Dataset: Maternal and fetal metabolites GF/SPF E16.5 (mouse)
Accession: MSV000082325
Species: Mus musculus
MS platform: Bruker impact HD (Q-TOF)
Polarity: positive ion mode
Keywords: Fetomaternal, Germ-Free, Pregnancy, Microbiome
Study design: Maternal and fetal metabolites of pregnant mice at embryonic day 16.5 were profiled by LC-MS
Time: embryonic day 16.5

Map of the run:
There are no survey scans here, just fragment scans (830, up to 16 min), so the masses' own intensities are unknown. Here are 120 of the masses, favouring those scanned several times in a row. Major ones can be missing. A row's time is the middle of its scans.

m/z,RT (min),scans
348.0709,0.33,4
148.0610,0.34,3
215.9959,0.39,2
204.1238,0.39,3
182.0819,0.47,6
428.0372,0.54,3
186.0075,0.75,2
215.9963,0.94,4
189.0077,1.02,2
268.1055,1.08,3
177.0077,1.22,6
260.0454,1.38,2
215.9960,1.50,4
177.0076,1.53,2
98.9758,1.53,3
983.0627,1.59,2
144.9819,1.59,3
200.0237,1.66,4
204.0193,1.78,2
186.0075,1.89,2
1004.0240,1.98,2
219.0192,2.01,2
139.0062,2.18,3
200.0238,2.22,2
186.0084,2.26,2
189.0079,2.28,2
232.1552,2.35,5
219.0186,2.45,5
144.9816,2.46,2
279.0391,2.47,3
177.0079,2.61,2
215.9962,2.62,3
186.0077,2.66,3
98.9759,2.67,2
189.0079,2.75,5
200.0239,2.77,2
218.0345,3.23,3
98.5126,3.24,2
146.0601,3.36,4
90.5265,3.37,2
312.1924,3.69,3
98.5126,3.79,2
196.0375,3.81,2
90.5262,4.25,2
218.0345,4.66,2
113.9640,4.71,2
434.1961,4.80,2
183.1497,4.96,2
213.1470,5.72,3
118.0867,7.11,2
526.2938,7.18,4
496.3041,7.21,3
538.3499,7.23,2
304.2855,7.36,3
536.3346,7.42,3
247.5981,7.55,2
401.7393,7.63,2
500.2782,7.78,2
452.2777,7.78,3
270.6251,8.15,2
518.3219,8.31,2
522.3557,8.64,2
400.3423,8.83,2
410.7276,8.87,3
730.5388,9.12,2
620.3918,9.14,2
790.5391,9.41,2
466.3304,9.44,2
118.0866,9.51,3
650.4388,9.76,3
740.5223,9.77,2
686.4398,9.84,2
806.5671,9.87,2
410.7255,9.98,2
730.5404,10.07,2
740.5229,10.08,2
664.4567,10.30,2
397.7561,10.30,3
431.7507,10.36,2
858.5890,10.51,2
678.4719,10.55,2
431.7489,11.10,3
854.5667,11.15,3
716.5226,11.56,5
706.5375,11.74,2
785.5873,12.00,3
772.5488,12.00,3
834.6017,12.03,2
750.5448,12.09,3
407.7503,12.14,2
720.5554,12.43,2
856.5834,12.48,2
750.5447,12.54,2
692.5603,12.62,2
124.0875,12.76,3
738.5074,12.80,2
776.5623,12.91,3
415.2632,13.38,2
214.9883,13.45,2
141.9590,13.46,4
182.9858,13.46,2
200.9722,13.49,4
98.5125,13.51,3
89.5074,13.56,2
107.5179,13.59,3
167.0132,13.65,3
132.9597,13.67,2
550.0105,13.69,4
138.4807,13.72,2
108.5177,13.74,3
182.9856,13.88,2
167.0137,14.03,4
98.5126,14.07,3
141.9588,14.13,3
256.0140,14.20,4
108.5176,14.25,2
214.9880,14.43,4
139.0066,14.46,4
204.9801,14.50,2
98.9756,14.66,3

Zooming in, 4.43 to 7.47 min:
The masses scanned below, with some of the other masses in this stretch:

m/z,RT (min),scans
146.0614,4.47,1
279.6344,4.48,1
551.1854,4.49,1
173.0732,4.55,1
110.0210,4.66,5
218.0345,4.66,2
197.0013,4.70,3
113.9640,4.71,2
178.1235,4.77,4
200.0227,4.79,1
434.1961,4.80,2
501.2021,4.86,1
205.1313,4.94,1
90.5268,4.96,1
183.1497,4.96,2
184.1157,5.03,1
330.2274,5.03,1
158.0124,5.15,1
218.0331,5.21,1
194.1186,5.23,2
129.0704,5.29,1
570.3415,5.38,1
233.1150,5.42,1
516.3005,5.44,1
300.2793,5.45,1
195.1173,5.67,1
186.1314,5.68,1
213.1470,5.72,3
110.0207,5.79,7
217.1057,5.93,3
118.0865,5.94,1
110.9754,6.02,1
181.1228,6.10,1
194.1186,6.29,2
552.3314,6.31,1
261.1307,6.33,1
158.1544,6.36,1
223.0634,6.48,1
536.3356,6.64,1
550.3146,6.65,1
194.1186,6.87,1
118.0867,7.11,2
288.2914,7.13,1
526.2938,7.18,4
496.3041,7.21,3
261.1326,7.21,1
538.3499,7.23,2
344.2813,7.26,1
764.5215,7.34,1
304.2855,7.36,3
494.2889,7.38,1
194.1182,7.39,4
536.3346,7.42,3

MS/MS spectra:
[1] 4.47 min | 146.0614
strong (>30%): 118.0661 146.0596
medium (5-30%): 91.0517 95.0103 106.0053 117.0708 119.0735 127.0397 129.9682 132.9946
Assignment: Precursor loses CO to 118.0661.

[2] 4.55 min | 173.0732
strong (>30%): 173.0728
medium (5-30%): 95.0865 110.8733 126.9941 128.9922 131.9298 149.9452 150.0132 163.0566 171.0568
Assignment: Unknown.

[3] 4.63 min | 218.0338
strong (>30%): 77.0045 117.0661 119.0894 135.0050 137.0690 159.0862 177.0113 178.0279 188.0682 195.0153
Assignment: Not annotated.

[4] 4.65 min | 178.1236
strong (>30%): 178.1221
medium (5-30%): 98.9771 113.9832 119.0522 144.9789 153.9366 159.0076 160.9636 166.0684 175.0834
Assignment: Best ion formula, uncertain: C11H16NO+. This scan alone may not settle the call.

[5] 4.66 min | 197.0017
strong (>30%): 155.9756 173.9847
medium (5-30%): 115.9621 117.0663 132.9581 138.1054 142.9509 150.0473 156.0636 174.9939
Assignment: Likely inorganic or metal-containing ion. This scan alone may not settle the call.

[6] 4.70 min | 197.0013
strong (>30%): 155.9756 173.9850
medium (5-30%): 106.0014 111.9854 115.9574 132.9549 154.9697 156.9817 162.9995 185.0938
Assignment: Likely inorganic or metal-containing ion.

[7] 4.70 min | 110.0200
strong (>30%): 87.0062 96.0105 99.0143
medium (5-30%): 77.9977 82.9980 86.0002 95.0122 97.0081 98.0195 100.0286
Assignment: Likely inorganic or metal-containing ion. This scan alone may not settle the call.

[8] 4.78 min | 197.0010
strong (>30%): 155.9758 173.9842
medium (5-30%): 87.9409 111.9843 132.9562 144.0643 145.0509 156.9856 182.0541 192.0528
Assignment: Likely inorganic or metal-containing ion.

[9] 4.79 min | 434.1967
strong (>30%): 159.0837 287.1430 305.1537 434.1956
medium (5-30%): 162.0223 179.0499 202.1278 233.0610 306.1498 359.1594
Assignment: C18H32N3O7S+; most likely C18H31N3O7S as [M+H]+. No structure assigned. Likely class: Carboxylic acids and derivatives.
Peak formulas, by exact mass:
  m/z 434.1956 C18H32N3O7S+ precursor
  m/z 306.1498 C17H24NO2S+
  m/z 305.1537 C13H25N2O4S+
  m/z 287.1430 C13H23N2O3S+
  m/z 179.0499 C13H7O+
  m/z 162.0223 C5H8NO3S+
  m/z 159.0837 C8H15OS+
Possible structures for C18H31N3O7S [M+H]+ (probability):
  CCCCCC(=O)CCSCC(NC(=O)CCC(N)C(=O)O)C(=O)NCC(=O)O (in silico) 19%
  none of these 81%

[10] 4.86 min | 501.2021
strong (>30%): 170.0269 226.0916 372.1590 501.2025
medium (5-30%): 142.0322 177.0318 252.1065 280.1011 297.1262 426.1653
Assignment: C21H33N4O8S+; most likely C21H32N4O8S as [M+H]+. No structure assigned. Likely class: Carboxylic acids and derivatives.
Peak formulas, by exact mass:
  m/z 501.2025 C21H33N4O8S+ precursor
  m/z 426.1653 C19H28N3O6S+ loss of C2H5NO2
  m/z 372.1590 C16H26N3O5S+
  m/z 252.1065 C9H18NO7+
  m/z 226.0916 C7H16NO7+
  m/z 170.0269 C7H8NO2S+
  m/z 142.0322 C6H8NOS+

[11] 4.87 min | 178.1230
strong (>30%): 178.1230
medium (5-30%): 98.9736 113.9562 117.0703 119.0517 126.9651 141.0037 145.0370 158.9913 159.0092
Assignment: Best ion formula, uncertain: C11H16NO+.

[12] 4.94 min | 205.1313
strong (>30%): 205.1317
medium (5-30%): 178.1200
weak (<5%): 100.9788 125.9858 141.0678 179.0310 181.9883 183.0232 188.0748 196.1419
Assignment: C10H18N2NaO+; most likely C10H18N2O as [M+Na]+. No structure assigned. Another ion of the same compound would help confirm this.
Peak formulas, by exact mass:
  m/z 205.1317 C10H18N2NaO+ precursor
  m/z 178.1200 C9H17NNaO+ loss of HCN

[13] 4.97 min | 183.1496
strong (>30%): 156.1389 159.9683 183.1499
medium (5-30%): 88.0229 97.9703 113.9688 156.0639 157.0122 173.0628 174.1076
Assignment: Elutes with scan 12, and together they fit one molecule, C10H18N2O, as [M+Na]+ there and [M+H]+ here. That would make the ion C10H19N2O+.

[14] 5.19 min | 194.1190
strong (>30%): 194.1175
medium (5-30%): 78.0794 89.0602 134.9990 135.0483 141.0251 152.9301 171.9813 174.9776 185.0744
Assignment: Best ion formula, uncertain: C11H16NO2+. This scan alone may not settle the call.

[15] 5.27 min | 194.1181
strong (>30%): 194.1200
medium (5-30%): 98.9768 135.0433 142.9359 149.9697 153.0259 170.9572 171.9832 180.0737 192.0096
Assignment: Precursor loses C3H9N to 135.0433.

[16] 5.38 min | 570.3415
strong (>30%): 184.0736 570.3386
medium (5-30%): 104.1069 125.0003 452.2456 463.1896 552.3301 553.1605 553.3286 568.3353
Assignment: Precursor loses H2O to 552.3301.

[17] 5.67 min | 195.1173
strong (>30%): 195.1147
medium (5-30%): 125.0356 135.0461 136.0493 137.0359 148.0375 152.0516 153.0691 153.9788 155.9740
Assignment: Precursor loses C3H6 to 153.0691.

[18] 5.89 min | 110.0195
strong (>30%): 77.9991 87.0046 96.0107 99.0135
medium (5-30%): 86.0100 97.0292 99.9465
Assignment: Likely inorganic or metal-containing ion.

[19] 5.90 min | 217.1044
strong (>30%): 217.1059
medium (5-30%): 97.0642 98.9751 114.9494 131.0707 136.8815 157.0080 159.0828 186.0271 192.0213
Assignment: Not annotated.

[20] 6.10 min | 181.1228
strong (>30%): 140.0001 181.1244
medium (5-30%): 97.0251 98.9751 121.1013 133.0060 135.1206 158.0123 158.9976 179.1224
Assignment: Precursor loses C2H4O2 to 121.1013.

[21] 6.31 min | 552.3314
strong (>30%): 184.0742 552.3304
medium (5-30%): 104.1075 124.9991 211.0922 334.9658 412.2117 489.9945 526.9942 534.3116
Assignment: The ion is C26H51NO9P+.
Peak formulas, by exact mass:
  m/z 552.3304 C26H51NO9P+ precursor
  m/z 124.9991 C2H6O4P+
  m/z 104.1075 C5H14NO+

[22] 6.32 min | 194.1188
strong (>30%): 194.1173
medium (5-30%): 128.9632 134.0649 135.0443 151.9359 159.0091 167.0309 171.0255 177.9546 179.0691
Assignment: Best ion formula, uncertain: C11H16NO2+. This scan alone may not settle the call.

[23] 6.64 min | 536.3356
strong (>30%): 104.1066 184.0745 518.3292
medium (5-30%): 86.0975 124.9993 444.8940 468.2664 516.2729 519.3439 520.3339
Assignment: Best ion formula, uncertain: C26H51NO8P+.

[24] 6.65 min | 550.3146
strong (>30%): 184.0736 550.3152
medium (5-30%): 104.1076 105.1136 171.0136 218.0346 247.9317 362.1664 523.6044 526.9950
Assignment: Unknown.

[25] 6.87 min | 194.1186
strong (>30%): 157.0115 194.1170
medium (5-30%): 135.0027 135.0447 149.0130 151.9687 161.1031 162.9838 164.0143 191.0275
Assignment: Best ion formula, uncertain: C11H16NO2+. This scan alone may not settle the call.

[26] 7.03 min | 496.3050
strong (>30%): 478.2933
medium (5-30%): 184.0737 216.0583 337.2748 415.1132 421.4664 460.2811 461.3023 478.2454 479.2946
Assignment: Precursor loses H2O to 478.2933, 2 H2O to 460.2811.

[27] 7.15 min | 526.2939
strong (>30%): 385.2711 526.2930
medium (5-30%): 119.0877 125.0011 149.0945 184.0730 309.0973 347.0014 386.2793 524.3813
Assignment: Best ion formula, uncertain: C27H45NO7P+. Some main peaks are unassigned, so the spectrum may be mixed.

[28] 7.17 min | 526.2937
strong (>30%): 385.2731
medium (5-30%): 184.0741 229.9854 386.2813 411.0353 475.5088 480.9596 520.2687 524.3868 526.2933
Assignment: The ion is C27H45NO7P+. Likely class: Glycerophospholipids.
Peak formulas, by exact mass:
  m/z 526.2933 C27H45NO7P+ precursor
  m/z 386.2813 C21H41NO3P+
  m/z 385.2731 C25H37O3+
  m/z 229.9854 C7H5NO6P+

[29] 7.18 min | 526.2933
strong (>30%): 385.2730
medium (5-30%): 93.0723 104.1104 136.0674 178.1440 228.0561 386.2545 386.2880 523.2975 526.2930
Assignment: Level 3: LPE 22:6 | C27H44NO7P | [M+H]+.
Peak formulas, by exact mass:
  m/z 526.2930 C27H45NO7P+ precursor
  m/z 385.2730 C25H37O3+
  m/z 178.1440 C8H20NO3+

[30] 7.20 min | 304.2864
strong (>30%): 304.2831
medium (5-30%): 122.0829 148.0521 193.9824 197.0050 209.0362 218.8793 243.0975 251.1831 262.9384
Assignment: Best ion formula, uncertain: C17H38NO3+. This scan alone may not settle the call.

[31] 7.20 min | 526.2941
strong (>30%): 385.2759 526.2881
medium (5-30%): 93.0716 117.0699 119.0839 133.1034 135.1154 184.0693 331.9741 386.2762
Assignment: The ion is C27H45NO7P+. This scan alone may not settle the call.

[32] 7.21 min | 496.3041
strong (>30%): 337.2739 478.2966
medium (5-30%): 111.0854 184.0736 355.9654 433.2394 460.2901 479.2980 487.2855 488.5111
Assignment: Tentative formulas, best first: C30H42NO5+ 0.89. Assuming C30H42NO5+: fragments: 478.2966 C30H40NO4+, 337.2739 C21H37O3+.

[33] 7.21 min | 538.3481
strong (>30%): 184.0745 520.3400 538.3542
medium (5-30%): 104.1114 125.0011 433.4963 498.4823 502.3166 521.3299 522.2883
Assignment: Tentative formulas, best first: C26H53NO8P+ 0.12; C28H48N3O7+ 0.10.

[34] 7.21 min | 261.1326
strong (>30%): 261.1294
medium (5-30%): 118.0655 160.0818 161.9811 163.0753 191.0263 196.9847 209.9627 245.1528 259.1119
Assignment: Not annotated.

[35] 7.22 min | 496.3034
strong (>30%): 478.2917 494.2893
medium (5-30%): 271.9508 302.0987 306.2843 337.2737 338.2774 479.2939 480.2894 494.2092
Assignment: Precursor loses H2O to 478.2917.

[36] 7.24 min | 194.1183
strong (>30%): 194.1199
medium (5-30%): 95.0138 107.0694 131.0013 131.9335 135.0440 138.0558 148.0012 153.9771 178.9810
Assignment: Precursor loses C4H8 to 138.0558, C3H9N to 135.0440.

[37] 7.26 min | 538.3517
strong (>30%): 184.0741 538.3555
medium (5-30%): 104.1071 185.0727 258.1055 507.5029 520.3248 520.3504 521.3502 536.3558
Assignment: A weak lead: LPC 18:1;O, C26H52NO8P, [M+H]+.
Peak formulas, by exact mass:
  m/z 104.1071 C5H14NO+

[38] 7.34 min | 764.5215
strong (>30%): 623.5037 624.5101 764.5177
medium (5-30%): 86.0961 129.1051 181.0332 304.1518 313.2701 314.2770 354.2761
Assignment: Lipid: PE 38:6 (C43H74NO8P, [M+H]+).
Peak formulas, by exact mass:
  m/z 764.5177 C43H75NO8P+ precursor
  m/z 624.5101 C37H71NO4P+
  m/z 623.5037 C41H67O4+

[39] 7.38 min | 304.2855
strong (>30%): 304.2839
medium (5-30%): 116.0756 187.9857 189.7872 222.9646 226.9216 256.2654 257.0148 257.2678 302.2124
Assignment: Best ion formula, uncertain: C17H38NO3+. This scan alone may not settle the call.

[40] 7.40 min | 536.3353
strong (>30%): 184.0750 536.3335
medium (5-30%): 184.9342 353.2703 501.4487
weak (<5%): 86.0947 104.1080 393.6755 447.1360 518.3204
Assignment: Probably PC 18:1, C26H50NO8P, as [M+H]+.
Peak formulas, by exact mass:
  m/z 536.3335 C26H51NO8P+ precursor
  m/z 518.3204 C26H49NO7P+ loss of H2O
  m/z 184.0750 C12H10NO+

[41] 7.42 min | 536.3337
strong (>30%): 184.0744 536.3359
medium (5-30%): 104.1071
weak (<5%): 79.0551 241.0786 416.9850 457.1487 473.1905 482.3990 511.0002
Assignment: C26H51NO8P+; most likely C26H50NO8P as [M+H]+. No structure assigned. Likely class: Glycerophospholipids.
Peak formulas, by exact mass:
  m/z 536.3359 C26H51NO8P+ precursor
  m/z 104.1071 C5H14NO+
  m/z 79.0551 C6H7+

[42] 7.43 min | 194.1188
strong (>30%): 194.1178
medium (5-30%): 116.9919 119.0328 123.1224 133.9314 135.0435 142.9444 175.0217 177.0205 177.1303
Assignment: Best ion formula, uncertain: C11H16NO2+. This scan alone may not settle the call.

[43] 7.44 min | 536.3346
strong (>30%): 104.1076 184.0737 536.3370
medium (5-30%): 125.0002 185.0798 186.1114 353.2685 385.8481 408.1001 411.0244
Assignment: Probably PC 18:1, C26H50NO8P, as [M+H]+.

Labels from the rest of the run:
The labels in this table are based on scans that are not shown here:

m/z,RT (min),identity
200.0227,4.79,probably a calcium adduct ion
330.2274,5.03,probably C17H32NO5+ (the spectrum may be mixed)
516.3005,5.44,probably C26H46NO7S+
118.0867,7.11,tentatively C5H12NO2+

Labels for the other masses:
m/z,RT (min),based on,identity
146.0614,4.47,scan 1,unknown
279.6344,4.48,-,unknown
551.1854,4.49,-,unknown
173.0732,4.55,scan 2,unknown
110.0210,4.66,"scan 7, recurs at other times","probably an inorganic or metal-containing ion (perhaps background, or a peak's tail)"
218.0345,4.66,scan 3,unknown
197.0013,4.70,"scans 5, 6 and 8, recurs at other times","probably an inorganic or metal-containing ion (perhaps background, or a peak's tail)"
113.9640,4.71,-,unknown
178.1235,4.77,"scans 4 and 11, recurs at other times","tentatively C11H16NO+ (perhaps background, or a peak's tail)"
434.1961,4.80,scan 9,probably C18H31N3O7S [M+H]+
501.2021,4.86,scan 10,probably C21H32N4O8S [M+H]+
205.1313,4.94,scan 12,probably C10H18N2O [M+Na]+
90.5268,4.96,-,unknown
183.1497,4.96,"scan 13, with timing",probably [M+H]+ of the molecule that gives 205.1313 (C10H18N2O)
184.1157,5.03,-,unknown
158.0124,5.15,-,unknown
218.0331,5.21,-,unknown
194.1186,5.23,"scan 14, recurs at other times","tentatively C11H16NO2+ (perhaps background, or a peak's tail)"
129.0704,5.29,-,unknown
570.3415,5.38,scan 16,unknown
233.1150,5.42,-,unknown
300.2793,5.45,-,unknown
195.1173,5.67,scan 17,unknown
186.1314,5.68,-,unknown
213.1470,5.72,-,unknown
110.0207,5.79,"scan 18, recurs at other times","probably an inorganic or metal-containing ion (perhaps background, or a peak's tail)"
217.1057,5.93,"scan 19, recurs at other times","unknown (perhaps background, or a peak's tail)"
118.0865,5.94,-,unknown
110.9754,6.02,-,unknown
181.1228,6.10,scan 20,unknown
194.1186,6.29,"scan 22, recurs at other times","tentatively C11H16NO2+ (perhaps background, or a peak's tail)"
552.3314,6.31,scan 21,C26H51NO9P+
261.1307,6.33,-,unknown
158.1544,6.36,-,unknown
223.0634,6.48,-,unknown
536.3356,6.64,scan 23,tentatively C26H51NO8P+
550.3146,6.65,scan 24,unknown
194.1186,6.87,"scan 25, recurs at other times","tentatively C11H16NO2+ (perhaps background, or a peak's tail)"
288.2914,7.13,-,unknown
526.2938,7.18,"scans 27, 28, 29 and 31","LPE 22:6, C27H44NO7P [M+H]+"
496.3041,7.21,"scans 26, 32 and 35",unknown
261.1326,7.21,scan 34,unknown
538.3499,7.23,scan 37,"tentatively LPC 18:1;O, C26H52NO8P [M+H]+"
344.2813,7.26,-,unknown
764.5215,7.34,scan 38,"PE 38:6, C43H74NO8P [M+H]+"
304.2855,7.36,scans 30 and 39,tentatively C17H38NO3+
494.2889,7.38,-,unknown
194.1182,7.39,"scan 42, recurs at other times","tentatively C11H16NO2+ (perhaps background, or a peak's tail)"
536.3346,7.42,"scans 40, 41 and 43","likely PC 18:1, C26H50NO8P [M+H]+"

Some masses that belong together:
- At 4.94 min, 2 masses probably come from one molecule, C10H18N2O: 205.1313 [M+Na]+ and 183.1497 [M+H]+.